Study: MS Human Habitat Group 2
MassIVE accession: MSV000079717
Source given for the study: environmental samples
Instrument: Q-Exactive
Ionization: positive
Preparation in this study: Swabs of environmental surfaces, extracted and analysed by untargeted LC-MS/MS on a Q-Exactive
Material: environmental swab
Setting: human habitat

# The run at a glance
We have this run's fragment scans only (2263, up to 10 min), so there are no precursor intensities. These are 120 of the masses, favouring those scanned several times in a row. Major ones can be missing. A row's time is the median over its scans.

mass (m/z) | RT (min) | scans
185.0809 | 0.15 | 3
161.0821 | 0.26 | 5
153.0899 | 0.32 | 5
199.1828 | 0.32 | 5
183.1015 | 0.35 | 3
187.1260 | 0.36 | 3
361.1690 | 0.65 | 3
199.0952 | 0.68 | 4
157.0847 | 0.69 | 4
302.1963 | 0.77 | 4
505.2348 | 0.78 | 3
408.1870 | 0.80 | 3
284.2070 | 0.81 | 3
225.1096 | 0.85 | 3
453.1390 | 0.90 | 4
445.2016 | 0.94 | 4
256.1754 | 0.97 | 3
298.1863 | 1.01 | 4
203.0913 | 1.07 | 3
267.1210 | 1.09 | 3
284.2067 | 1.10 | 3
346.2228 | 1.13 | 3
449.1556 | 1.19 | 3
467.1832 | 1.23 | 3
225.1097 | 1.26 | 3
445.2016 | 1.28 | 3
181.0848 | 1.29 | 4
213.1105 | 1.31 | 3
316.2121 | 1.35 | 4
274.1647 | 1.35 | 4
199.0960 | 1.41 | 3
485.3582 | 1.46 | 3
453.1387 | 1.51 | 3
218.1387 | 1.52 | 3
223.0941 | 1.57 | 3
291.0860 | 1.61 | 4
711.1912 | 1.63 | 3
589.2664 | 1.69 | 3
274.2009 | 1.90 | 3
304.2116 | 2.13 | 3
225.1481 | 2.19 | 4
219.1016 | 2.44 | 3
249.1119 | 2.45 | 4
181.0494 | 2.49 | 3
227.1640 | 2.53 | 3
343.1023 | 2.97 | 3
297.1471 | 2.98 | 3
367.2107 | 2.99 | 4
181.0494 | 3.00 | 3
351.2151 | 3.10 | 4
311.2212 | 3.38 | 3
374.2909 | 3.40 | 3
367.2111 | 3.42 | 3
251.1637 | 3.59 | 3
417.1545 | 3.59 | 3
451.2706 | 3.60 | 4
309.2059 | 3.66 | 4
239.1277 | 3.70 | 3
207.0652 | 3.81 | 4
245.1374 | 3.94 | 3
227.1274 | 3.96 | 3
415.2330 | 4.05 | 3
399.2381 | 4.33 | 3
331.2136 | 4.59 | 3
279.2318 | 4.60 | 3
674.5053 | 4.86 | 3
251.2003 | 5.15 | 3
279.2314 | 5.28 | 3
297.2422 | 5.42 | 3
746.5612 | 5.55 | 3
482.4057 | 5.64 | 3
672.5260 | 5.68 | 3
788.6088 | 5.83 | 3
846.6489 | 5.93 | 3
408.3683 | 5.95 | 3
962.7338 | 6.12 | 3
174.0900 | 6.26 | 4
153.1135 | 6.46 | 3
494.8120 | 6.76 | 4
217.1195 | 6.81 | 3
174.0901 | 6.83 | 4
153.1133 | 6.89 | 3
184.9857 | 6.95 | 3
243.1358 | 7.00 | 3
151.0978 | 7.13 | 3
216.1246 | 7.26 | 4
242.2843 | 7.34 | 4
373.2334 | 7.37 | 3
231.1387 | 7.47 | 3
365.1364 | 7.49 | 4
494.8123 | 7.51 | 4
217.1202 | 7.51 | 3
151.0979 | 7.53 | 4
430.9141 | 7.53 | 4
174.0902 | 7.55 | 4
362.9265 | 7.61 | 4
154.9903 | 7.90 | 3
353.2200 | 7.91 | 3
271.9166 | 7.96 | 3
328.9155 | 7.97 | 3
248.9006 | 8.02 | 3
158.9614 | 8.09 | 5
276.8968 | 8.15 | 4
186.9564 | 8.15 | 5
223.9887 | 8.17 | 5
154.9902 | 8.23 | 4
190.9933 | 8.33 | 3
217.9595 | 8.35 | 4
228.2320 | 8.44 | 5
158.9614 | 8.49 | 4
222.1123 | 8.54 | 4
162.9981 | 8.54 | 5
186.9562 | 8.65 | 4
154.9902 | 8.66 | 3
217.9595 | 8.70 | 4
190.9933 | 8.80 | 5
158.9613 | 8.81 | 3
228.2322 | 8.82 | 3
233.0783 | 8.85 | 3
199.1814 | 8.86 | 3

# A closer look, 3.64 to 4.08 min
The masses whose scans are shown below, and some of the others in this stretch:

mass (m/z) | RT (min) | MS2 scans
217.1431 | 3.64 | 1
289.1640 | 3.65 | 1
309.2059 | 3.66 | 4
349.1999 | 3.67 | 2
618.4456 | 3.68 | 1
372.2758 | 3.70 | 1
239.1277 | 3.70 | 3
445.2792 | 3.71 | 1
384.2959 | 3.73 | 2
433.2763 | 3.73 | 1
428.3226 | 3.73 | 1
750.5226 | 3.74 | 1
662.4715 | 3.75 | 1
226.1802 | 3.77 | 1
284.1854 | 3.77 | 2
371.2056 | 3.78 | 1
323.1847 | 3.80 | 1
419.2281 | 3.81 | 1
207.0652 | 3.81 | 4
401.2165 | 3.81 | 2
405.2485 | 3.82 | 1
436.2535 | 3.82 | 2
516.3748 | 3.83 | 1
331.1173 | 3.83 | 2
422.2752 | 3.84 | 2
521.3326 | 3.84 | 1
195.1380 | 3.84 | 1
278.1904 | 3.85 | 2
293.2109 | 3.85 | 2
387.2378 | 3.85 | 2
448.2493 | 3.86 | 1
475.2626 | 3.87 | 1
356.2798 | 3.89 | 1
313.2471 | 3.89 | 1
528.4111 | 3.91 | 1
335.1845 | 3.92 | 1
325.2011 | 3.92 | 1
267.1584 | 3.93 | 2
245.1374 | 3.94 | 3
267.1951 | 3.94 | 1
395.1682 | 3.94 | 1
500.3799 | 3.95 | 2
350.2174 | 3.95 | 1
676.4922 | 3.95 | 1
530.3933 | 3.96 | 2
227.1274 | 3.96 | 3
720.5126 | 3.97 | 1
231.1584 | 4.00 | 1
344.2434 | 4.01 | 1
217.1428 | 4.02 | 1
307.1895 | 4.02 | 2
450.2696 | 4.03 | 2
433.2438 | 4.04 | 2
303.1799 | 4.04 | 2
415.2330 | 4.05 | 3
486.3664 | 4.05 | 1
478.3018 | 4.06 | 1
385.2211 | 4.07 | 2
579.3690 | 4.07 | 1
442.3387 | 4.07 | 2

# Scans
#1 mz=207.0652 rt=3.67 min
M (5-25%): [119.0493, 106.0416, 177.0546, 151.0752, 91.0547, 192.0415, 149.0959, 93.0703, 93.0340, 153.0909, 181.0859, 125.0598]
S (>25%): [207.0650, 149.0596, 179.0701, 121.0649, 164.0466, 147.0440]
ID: Composition C11H11O4+; not identified further. (p = 1.00).
Peaks:
- 91.0547: C7H7+
- 93.0340: C6H5O+
- 93.0703: C7H9+
- 106.0416: C7H6O+•
- 119.0493: C8H7O+ (loss of C3H4O3)
- 121.0649: C8H9O+ (loss of C3H2O3)
- 125.0598: C7H9O2+ (loss of C4H2O2)
- 147.0440: C9H7O2+ (loss of C2H4O2)
- 149.0596: C9H9O2+ (loss of C2H2O2)
- 151.0752: C9H11O2+ (loss of C2O2)
- 164.0466: C9H8O3+•
- 177.0546: C10H9O3+ (loss of CH2O)
- 179.0701: C10H11O3+ (loss of CO)
- 192.0415: C10H8O4+•
- 207.0650: precursor

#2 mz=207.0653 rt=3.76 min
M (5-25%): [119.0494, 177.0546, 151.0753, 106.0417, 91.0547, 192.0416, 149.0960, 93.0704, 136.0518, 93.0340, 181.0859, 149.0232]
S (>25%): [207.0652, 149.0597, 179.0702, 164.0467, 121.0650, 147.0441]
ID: Composition C11H11O4+; not identified further. (p = 1.00).
Peaks:
- 91.0547: C7H7+
- 93.0340: C6H5O+
- 93.0704: C7H9+
- 106.0417: C7H6O+•
- 119.0494: C8H7O+ (loss of C3H4O3)
- 121.0650: C8H9O+ (loss of C3H2O3)
- 136.0518: C8H8O2+•
- 147.0441: C9H7O2+ (loss of C2H4O2)
- 149.0232: C8H5O3+ (loss of C3H6O)
- 149.0597: C9H9O2+ (loss of C2H2O2)
- 151.0753: C9H11O2+ (loss of C2O2)
- 164.0467: C9H8O3+•
- 177.0546: C10H9O3+ (loss of CH2O)
- 179.0702: C10H11O3+ (loss of CO)
- 192.0416: C10H8O4+•
- 207.0652: precursor

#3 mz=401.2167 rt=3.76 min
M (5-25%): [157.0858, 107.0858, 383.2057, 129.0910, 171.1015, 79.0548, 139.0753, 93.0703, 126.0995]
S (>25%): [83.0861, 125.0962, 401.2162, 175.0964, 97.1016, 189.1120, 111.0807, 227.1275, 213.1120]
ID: Ion formula probably C20H33O8+. (p = 0.70).
Peaks:
- 79.0548: C6H7+
- 83.0861: C6H11+
- 93.0703: C7H9+
- 97.1016: C7H13+
- 107.0858: C8H11+
- 111.0807: C7H11O+
- 125.0962: C8H13O+
- 129.0910: C7H13O2+
- 139.0753: C8H11O2+
- 157.0858: C8H13O3+
- 171.1015: C9H15O3+
- 175.0964: C8H15O4+
- 189.1120: C9H17O4+
- 213.1120: C11H17O4+
- 227.1275: C12H19O4+
- 401.2162: precursor

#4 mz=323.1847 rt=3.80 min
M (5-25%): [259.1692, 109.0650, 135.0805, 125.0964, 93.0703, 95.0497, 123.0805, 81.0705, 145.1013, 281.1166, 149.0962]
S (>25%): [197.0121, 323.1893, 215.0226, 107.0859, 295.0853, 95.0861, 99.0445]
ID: Neutral losses: CH2O2 + H2O to 259.1692. Small ions: 149.0962 C10H13O+, 145.1013 C11H13+, 135.0805 C9H11O+, 125.0964 C8H13O+, 123.0805 C8H11O+, 109.0650 C7H9O+, 107.0859 C8H11+, 99.0445 C5H7O2+, 95.0861 C7H11+, 95.0497 C6H7O+, 93.0703 C7H9+, 81.0705 C6H9+.

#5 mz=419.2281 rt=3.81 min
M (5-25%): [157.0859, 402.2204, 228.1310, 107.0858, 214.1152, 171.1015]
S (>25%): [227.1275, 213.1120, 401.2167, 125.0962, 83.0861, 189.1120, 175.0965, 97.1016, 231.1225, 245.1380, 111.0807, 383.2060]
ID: Composition C20H35O9+; not identified further. (p = 1.00).
Peaks:
- 83.0861: C6H11+
- 97.1016: C7H13+
- 107.0858: C8H11+
- 111.0807: C7H11O+
- 125.0962: C8H13O+
- 157.0859: C8H13O3+
- 171.1015: C9H15O3+
- 175.0965: C8H15O4+
- 189.1120: C9H17O4+
- 213.1120: C11H17O4+
- 227.1275: C12H19O4+
- 231.1225: C11H19O5+
- 245.1380: C12H21O5+
- 401.2167: C20H33O8+ (loss of H2O)

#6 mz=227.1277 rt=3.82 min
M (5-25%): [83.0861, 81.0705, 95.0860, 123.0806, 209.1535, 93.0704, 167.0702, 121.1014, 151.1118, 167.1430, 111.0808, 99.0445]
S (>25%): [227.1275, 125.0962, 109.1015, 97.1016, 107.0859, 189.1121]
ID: Composition C12H19O4+; not identified further. May be an in-source fragment. (p = 0.99).
Peaks:
- 81.0705: C6H9+
- 83.0861: C6H11+
- 93.0704: C7H9+
- 95.0860: C7H11+
- 97.1016: C7H13+
- 99.0445: C5H7O2+
- 107.0859: C8H11+
- 109.1015: C8H13+
- 111.0808: C7H11O+
- 121.1014: C9H13+
- 123.0806: C8H11O+
- 125.0962: C8H13O+
- 151.1118: C10H15O+ (loss of C2H4O3)
- 167.0702: C9H11O3+ (loss of C3H8O)
- 189.1121: C9H17O4+ (loss of C3H2)
- 227.1275: precursor

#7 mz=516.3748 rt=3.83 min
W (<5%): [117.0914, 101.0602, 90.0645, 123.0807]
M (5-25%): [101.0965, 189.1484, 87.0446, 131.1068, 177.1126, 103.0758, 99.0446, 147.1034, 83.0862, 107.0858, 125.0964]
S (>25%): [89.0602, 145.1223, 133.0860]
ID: Likely formula C24H50O10 ([M+NH4]+, ion C24H54NO10+). (p = 0.95).
Chance of each structure for C24H50O10 [M+NH4]+:
- CCCCOCCOCCOCCOCCOCCOCCOCCOCCOCCOCC: 0.21
- none of these: 0.79
Peaks:
- 83.0862: C6H11+
- 87.0446: C4H7O2+
- 89.0602: C4H9O2+
- 99.0446: C5H7O2+
- 101.0602: C5H9O2+
- 101.0965: C6H13O+
- 103.0758: C5H11O2+
- 107.0858: C8H11+
- 117.0914: C6H13O2+
- 123.0807: C8H11O+
- 125.0964: C8H13O+
- 131.1068: C7H15O2+
- 133.0860: C6H13O3+
- 145.1223: C8H17O2+
- 177.1126: C8H17O4+
- 189.1484: C10H21O3+

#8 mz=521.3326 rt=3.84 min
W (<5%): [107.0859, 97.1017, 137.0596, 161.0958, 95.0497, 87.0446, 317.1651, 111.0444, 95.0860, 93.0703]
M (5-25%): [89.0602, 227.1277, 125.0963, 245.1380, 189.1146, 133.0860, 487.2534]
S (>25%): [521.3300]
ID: Tentative formulas, best first: C27H45N4O6+ 0.11. Small ions: 133.0860 C6H13O3+, 125.0963 C8H13O+, 111.0444 C6H7O2+, 107.0859 C8H11+, 97.1017 C7H13+, 95.0860 C7H11+, 95.0497 C6H7O+, 93.0703 C7H9+, 89.0602 C4H9O2+, 87.0446 C4H7O2+. Possible markers: 133.0860 (polyethylene glycol unit), 89.0602 (polyethylene glycol unit).

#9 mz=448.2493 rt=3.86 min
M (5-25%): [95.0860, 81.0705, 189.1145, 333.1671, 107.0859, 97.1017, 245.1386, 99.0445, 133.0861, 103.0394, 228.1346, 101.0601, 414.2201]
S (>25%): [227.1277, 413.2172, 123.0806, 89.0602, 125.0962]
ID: Small ions: 133.0861 C6H13O3+, 125.0962 C8H13O+, 123.0806 C8H11O+, 107.0859 C8H11+, 103.0394 C4H7O3+, 101.0601 C5H9O2+, 99.0445 C5H7O2+, 97.1017 C7H13+, 95.0860 C7H11+, 89.0602 C4H9O2+, 81.0705 C6H9+. Possible markers: 133.0861 (polyethylene glycol unit), 89.0602 (polyethylene glycol unit).

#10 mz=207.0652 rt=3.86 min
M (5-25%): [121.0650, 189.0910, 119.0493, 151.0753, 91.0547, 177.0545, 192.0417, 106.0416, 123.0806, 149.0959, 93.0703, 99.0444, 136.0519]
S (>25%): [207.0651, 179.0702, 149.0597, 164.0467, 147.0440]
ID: Composition C11H11O4+; not identified further. (p = 1.00).
Peaks:
- 91.0547: C7H7+
- 93.0703: C7H9+
- 99.0444: C5H7O2+
- 106.0416: C7H6O+•
- 119.0493: C8H7O+ (loss of C3H4O3)
- 121.0650: C8H9O+ (loss of C3H2O3)
- 123.0806: C8H11O+ (loss of C3O3)
- 136.0519: C8H8O2+•
- 147.0440: C9H7O2+ (loss of C2H4O2)
- 149.0597: C9H9O2+ (loss of C2H2O2)
- 151.0753: C9H11O2+ (loss of C2O2)
- 164.0467: C9H8O3+•
- 177.0545: C10H9O3+ (loss of CH2O)
- 179.0702: C10H11O3+ (loss of CO)
- 192.0417: C10H8O4+•
- 207.0651: precursor

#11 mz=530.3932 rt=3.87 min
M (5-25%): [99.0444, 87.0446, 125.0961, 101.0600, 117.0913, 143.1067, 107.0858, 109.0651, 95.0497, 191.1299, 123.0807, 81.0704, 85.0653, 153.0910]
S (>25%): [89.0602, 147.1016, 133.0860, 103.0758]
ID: Small ions: 147.1016 C7H15O3+, 143.1067 C8H15O2+, 133.0860 C6H13O3+, 125.0961 C8H13O+, 123.0807 C8H11O+, 117.0913 C6H13O2+, 109.0651 C7H9O+, 107.0858 C8H11+, 103.0758 C5H11O2+, 101.0600 C5H9O2+, 99.0444 C5H7O2+, 95.0497 C6H7O+, 89.0602 C4H9O2+, 87.0446 C4H7O2+, 85.0653 C5H9O+, 81.0704 C6H9+. Possible markers: 133.0860 (polyethylene glycol unit), 89.0602 (polyethylene glycol unit).

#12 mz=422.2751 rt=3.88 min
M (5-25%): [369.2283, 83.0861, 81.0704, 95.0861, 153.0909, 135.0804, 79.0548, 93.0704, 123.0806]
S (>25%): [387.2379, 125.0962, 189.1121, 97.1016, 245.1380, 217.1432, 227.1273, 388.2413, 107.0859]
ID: Likely formula C20H36O8 ([M+NH4]+, ion C20H40NO8+). (p = 0.98).
Peaks:
- 79.0548: C6H7+
- 81.0704: C6H9+
- 83.0861: C6H11+
- 93.0704: C7H9+
- 95.0861: C7H11+
- 97.1016: C7H13+
- 107.0859: C8H11+
- 123.0806: C8H11O+
- 125.0962: C8H13O+
- 135.0804: C9H11O+
- 153.0909: C9H13O2+
- 189.1121: C9H17O4+
- 217.1432: C11H21O4+
- 227.1273: C12H19O4+
- 245.1380: C12H21O5+
- 369.2283: C20H33O6+ (loss of 2 H2O + NH3)
- 387.2379: C20H35O7+ (loss of H2O + NH3)

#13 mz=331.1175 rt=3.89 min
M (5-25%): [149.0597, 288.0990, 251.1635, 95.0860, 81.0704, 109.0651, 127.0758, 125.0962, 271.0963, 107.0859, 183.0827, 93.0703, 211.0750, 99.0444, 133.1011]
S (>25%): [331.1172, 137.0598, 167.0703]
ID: Composition C18H19O6+; not identified further. (p = 0.97).
Peaks:
- 81.0704: C6H9+
- 93.0703: C7H9+
- 95.0860: C7H11+
- 99.0444: C5H7O2+
- 107.0859: C8H11+
- 109.0651: C7H9O+
- 125.0962: C8H13O+
- 127.0758: C7H11O2+
- 133.1011: C10H13+
- 137.0598: C8H9O2+
- 149.0597: C9H9O2+
- 167.0703: C9H11O3+
- 211.0750: C14H11O2+
- 271.0963: C16H15O4+ (loss of C2H4O2)
- 288.0990: C16H16O5+•
- 331.1172: precursor

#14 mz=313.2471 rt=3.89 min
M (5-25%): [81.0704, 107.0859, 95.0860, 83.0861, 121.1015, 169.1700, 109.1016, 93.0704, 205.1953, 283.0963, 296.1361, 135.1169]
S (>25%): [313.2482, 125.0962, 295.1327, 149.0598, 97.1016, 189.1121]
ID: Small ions: 169.1700 C10H21N2+, 135.1169 C10H15+, 125.0962 C8H13O+, 121.1015 C9H13+, 109.1016 C8H13+, 107.0859 C8H11+, 97.1016 C7H13+, 95.0860 C7H11+, 93.0704 C7H9+, 83.0861 C6H11+, 81.0704 C6H9+.

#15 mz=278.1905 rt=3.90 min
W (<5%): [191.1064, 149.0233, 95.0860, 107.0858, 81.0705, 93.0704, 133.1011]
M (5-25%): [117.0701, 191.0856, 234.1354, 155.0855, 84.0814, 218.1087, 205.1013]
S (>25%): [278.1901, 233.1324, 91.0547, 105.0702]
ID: Tentative: Amitriptyline (C20H23N, [M+H]+), CN(C)CCC=C1c2ccccc2CCc2ccccc21, or a close isomer.
Peaks:
- 84.0814: C5H10N+
- 91.0547: C7H7+
- 105.0702: C8H9+
- 117.0701: C9H9+
- 155.0855: C12H11+
- 191.0856: C15H11+ (loss of C5H13N)
- 205.1013: C16H13+ (loss of C4H11N)
- 218.1087: C17H14+•
- 233.1324: C18H17+ (loss of C2H7N)
- 278.1901: precursor

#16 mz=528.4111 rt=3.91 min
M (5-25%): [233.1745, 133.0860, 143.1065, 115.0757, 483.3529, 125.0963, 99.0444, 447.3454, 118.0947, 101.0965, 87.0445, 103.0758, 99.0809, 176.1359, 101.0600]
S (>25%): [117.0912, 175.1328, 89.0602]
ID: Small ions: 143.1065 C8H15O2+, 133.0860 C6H13O3+, 125.0963 C8H13O+, 117.0912 C6H13O2+, 115.0757 C6H11O2+, 103.0758 C5H11O2+, 101.0965 C6H13O+, 101.0600 C5H9O2+, 99.0809 C6H11O+, 99.0444 C5H7O2+, 89.0602 C4H9O2+, 87.0445 C4H7O2+. Possible markers: 89.0602 (polyethylene glycol unit).

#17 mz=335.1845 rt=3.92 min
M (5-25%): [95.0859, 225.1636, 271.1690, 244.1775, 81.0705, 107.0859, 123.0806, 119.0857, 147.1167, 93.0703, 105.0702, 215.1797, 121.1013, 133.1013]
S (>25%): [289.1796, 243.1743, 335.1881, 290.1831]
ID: Likely formula C19H26O5 ([M+H]+, ion C19H27O5+). (p = 0.93).
Peaks:
- 81.0705: C6H9+
- 93.0703: C7H9+
- 95.0859: C7H11+
- 105.0702: C8H9+
- 107.0859: C8H11+
- 119.0857: C9H11+
- 121.1013: C9H13+
- 123.0806: C8H11O+
- 133.1013: C10H13+
- 147.1167: C11H15+
- 215.1797: C16H23+
- 225.1636: C17H21+
- 243.1743: C17H23O+ (loss of C2H4O4)
- 271.1690: C18H23O2+ (loss of CH2O2 + H2O)
- 289.1796: C18H25O3+ (loss of CH2O2)
- 335.1881: precursor

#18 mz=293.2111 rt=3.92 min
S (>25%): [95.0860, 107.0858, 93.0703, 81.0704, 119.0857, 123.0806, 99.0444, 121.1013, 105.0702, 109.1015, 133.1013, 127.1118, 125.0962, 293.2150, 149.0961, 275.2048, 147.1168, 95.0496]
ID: Composition C18H29O3+; not identified further. (p = 1.00).
Peaks:
- 81.0704: C6H9+
- 93.0703: C7H9+
- 95.0496: C6H7O+
- 95.0860: C7H11+
- 99.0444: C5H7O2+
- 105.0702: C8H9+
- 107.0858: C8H11+
- 109.1015: C8H13+
- 119.0857: C9H11+
- 121.1013: C9H13+
- 123.0806: C8H11O+
- 125.0962: C8H13O+
- 127.1118: C8H15O+
- 133.1013: C10H13+
- 147.1168: C11H15+
- 149.0961: C10H13O+
- 293.2150: precursor

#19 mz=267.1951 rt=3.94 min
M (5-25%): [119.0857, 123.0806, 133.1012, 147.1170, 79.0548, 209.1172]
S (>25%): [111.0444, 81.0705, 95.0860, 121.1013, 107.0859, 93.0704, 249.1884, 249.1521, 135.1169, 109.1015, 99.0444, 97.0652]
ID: Composition C16H27O3+; not identified further. (p = 0.99).
Peaks:
- 79.0548: C6H7+
- 81.0705: C6H9+
- 93.0704: C7H9+
- 95.0860: C7H11+
- 97.0652: C6H9O+
- 99.0444: C5H7O2+
- 107.0859: C8H11+
- 109.1015: C8H13+
- 111.0444: C6H7O2+
- 119.0857: C9H11+
- 121.1013: C9H13+
- 123.0806: C8H11O+
- 133.1012: C10H13+
- 135.1169: C10H15+
- 147.1170: C11H15+
- 209.1172: C12H17O3+ (loss of C4H10)

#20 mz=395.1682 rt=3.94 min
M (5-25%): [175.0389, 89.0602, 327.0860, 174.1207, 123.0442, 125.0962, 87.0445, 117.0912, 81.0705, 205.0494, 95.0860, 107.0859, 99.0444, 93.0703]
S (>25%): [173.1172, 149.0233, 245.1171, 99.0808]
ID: Small ions: 173.1172 C9H17O3+, 149.0233 C8H5O3+, 125.0962 C8H13O+, 123.0442 C7H7O2+, 117.0912 C6H13O2+, 107.0859 C8H11+, 99.0808 C6H11O+, 99.0444 C5H7O2+, 95.0860 C7H11+, 93.0703 C7H9+, 89.0602 C4H9O2+, 87.0445 C4H7O2+, 81.0705 C6H9+. Possible markers: 149.0233 (phthalate).

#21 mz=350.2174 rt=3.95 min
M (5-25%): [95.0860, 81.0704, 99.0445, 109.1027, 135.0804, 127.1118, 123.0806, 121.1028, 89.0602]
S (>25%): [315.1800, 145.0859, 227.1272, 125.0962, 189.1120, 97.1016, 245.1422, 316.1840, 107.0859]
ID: Composition C16H32NO7+; not identified further. (p = 0.95).
Peaks:
- 81.0704: C6H9+
- 89.0602: C4H9O2+
- 95.0860: C7H11+
- 97.1016: C7H13+
- 99.0445: C5H7O2+
- 107.0859: C8H11+
- 123.0806: C8H11O+
- 125.0962: C8H13O+
- 127.1118: C8H15O+
- 135.0804: C9H11O+
- 145.0859: C7H13O3+
- 189.1120: C9H17O4+
- 245.1422: C15H19NO2+•
- 315.1800: C16H27O6+ (loss of H2O + NH3)

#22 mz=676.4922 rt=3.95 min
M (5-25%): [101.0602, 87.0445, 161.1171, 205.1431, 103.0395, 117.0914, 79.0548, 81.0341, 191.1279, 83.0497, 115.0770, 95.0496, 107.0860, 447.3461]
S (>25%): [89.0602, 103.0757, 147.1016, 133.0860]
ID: Small ions: 161.1171 C8H17O3+, 147.1016 C7H15O3+, 133.0860 C6H13O3+, 117.0914 C6H13O2+, 107.0860 C8H11+, 103.0757 C5H11O2+, 103.0395 C4H7O3+, 101.0602 C5H9O2+, 95.0496 C6H7O+, 89.0602 C4H9O2+, 87.0445 C4H7O2+, 83.0497 C5H7O+, 81.0341 C5H5O+, 79.0548 C6H7+. Possible markers: 133.0860 (polyethylene glycol unit), 89.0602 (polyethylene glycol unit).

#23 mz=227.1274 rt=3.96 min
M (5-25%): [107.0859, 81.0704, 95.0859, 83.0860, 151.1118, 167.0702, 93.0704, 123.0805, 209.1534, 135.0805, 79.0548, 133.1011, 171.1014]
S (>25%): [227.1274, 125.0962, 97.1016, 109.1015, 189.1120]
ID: Composition C12H19O4+; not identified further. May be an in-source fragment. (p = 0.99).
Peaks:
- 79.0548: C6H7+
- 81.0704: C6H9+
- 83.0860: C6H11+
- 93.0704: C7H9+
- 95.0859: C7H11+
- 97.1016: C7H13+
- 107.0859: C8H11+
- 109.1015: C8H13+
- 123.0805: C8H11O+
- 125.0962: C8H13O+
- 133.1011: C10H13+ (loss of C2H6O4)
- 135.0805: C9H11O+ (loss of C3H8O3)
- 151.1118: C10H15O+ (loss of C2H4O3)
- 167.0702: C9H11O3+ (loss of C3H8O)
- 171.1014: C9H15O3+ (loss of C3H4O)
- 189.1120: C9H17O4+ (loss of C3H2)
- 227.1274: precursor

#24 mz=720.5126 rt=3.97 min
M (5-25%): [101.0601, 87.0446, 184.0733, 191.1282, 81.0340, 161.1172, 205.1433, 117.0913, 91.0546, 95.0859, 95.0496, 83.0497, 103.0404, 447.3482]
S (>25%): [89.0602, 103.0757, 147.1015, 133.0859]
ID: Small ions: 161.1172 C8H17O3+, 147.1015 C7H15O3+, 133.0859 C6H13O3+, 117.0913 C6H13O2+, 103.0757 C5H11O2+, 101.0601 C5H9O2+, 95.0859 C7H11+, 95.0496 C6H7O+, 91.0546 C7H7+, 89.0602 C4H9O2+, 87.0446 C4H7O2+, 83.0497 C5H7O+, 81.0340 C5H5O+. Possible markers: 133.0859 (polyethylene glycol unit), 89.0602 (polyethylene glycol unit).

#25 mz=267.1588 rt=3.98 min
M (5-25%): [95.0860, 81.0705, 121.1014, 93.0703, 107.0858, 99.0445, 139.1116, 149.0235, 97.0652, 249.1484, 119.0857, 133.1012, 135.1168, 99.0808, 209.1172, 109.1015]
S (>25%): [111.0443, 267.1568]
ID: Composition C15H23O4+; not identified further. (p = 1.00).
Peaks:
- 81.0705: C6H9+
- 93.0703: C7H9+
- 95.0860: C7H11+
- 97.0652: C6H9O+
- 99.0445: C5H7O2+
- 99.0808: C6H11O+
- 107.0858: C8H11+
- 109.1015: C8H13+
- 111.0443: C6H7O2+
- 119.0857: C9H11+
- 121.1014: C9H13+
- 133.1012: C10H13+
- 135.1168: C10H15+
- 139.1116: C9H15O+
- 209.1172: C12H17O3+ (loss of C3H6O)
- 249.1484: C15H21O3+ (loss of H2O)
- 267.1568: precursor

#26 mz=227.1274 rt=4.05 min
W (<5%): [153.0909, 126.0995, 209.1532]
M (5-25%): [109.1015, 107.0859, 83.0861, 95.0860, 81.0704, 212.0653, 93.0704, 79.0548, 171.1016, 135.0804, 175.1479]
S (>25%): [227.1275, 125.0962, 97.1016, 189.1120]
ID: Composition C12H19O4+; not identified further. May be an in-source fragment. (p = 0.99).
Peaks:
- 79.0548: C6H7+
- 81.0704: C6H9+
- 83.0861: C6H11+
- 93.0704: C7H9+
- 95.0860: C7H11+
- 97.1016: C7H13+
- 107.0859: C8H11+
- 109.1015: C8H13+
- 125.0962: C8H13O+
- 135.0804: C9H11O+ (loss of C3H8O3)
- 153.0909: C9H13O2+ (loss of C3H6O2)
- 171.1016: C9H15O3+ (loss of C3H4O)
- 189.1120: C9H17O4+ (loss of C3H2)
- 227.1275: precursor

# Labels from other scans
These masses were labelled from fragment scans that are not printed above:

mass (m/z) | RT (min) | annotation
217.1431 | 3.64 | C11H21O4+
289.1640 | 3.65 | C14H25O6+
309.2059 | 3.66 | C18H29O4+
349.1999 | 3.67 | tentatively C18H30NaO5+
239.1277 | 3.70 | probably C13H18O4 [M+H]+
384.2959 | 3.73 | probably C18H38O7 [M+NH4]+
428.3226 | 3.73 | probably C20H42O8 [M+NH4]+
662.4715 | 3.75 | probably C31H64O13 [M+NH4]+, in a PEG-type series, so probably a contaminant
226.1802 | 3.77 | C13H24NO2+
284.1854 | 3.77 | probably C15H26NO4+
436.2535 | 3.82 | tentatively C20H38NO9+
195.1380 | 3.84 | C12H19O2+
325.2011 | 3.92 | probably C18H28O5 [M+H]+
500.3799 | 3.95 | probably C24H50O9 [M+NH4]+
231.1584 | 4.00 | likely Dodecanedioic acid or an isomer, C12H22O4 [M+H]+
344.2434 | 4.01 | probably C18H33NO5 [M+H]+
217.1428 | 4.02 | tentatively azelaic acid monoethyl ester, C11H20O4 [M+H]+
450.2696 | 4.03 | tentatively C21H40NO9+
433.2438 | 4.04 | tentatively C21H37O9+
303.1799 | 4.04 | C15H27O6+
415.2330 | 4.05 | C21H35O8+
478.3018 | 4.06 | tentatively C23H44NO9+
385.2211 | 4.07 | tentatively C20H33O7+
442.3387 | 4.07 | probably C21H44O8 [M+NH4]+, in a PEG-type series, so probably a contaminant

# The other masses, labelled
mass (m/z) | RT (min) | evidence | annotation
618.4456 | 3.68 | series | likely a PEG-type polymer or detergent, one of a series 44.026 Da apart in neutral mass
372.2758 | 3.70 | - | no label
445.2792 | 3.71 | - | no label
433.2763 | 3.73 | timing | probably [M+Na]+ of the molecule that gives 428.3226 (C20H42O8)
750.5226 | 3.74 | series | likely a PEG-type polymer or detergent, one of a series 44.026 Da apart in neutral mass
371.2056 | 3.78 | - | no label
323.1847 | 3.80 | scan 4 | no label
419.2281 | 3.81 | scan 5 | C20H35O9+
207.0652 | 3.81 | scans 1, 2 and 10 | C11H11O4+
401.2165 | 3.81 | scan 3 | tentatively C20H33O8+
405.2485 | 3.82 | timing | probably [M+H]+ of the molecule that gives 422.2752 (C20H36O8)
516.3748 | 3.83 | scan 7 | probably C24H50O10 [M+NH4]+
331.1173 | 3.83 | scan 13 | C18H19O6+
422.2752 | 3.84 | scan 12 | probably C20H36O8 [M+NH4]+
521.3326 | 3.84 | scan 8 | no label
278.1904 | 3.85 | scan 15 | tentatively Amitriptyline or an isomer, C20H23N [M+H]+
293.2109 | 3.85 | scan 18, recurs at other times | C18H29O3+ (perhaps background, or a peak's tail)
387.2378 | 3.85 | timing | probably [M+H-H2O]+ of the molecule that gives 422.2752 (C20H36O8)
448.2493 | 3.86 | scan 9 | no label
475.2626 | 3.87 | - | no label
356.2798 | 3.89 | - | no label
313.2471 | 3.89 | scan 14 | no label
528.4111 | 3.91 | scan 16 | no label
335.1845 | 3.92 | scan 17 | probably C19H26O5 [M+H]+
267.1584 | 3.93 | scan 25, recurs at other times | C15H23O4+ (perhaps background, or a peak's tail)
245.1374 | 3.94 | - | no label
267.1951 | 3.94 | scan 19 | C16H27O3+
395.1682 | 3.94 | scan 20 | no label
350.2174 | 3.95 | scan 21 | C16H32NO7+
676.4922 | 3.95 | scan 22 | no label
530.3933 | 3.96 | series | likely a PEG-type polymer or detergent, one of a series 44.026 Da apart in neutral mass
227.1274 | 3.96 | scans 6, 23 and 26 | C12H19O4+
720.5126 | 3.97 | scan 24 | no label
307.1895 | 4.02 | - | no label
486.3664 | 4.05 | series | likely a PEG-type polymer or detergent, one of a series 44.026 Da apart in neutral mass
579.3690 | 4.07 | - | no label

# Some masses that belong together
- At 3.73 min, 2 masses probably come from one molecule, C20H42O8: 428.3226 [M+NH4]+ and 433.2763 [M+Na]+.
- At 3.84 min, 3 masses probably come from one molecule, C20H36O8: 422.2752 [M+NH4]+, 405.2485 [M+H]+ and 387.2378 [M+H-H2O]+.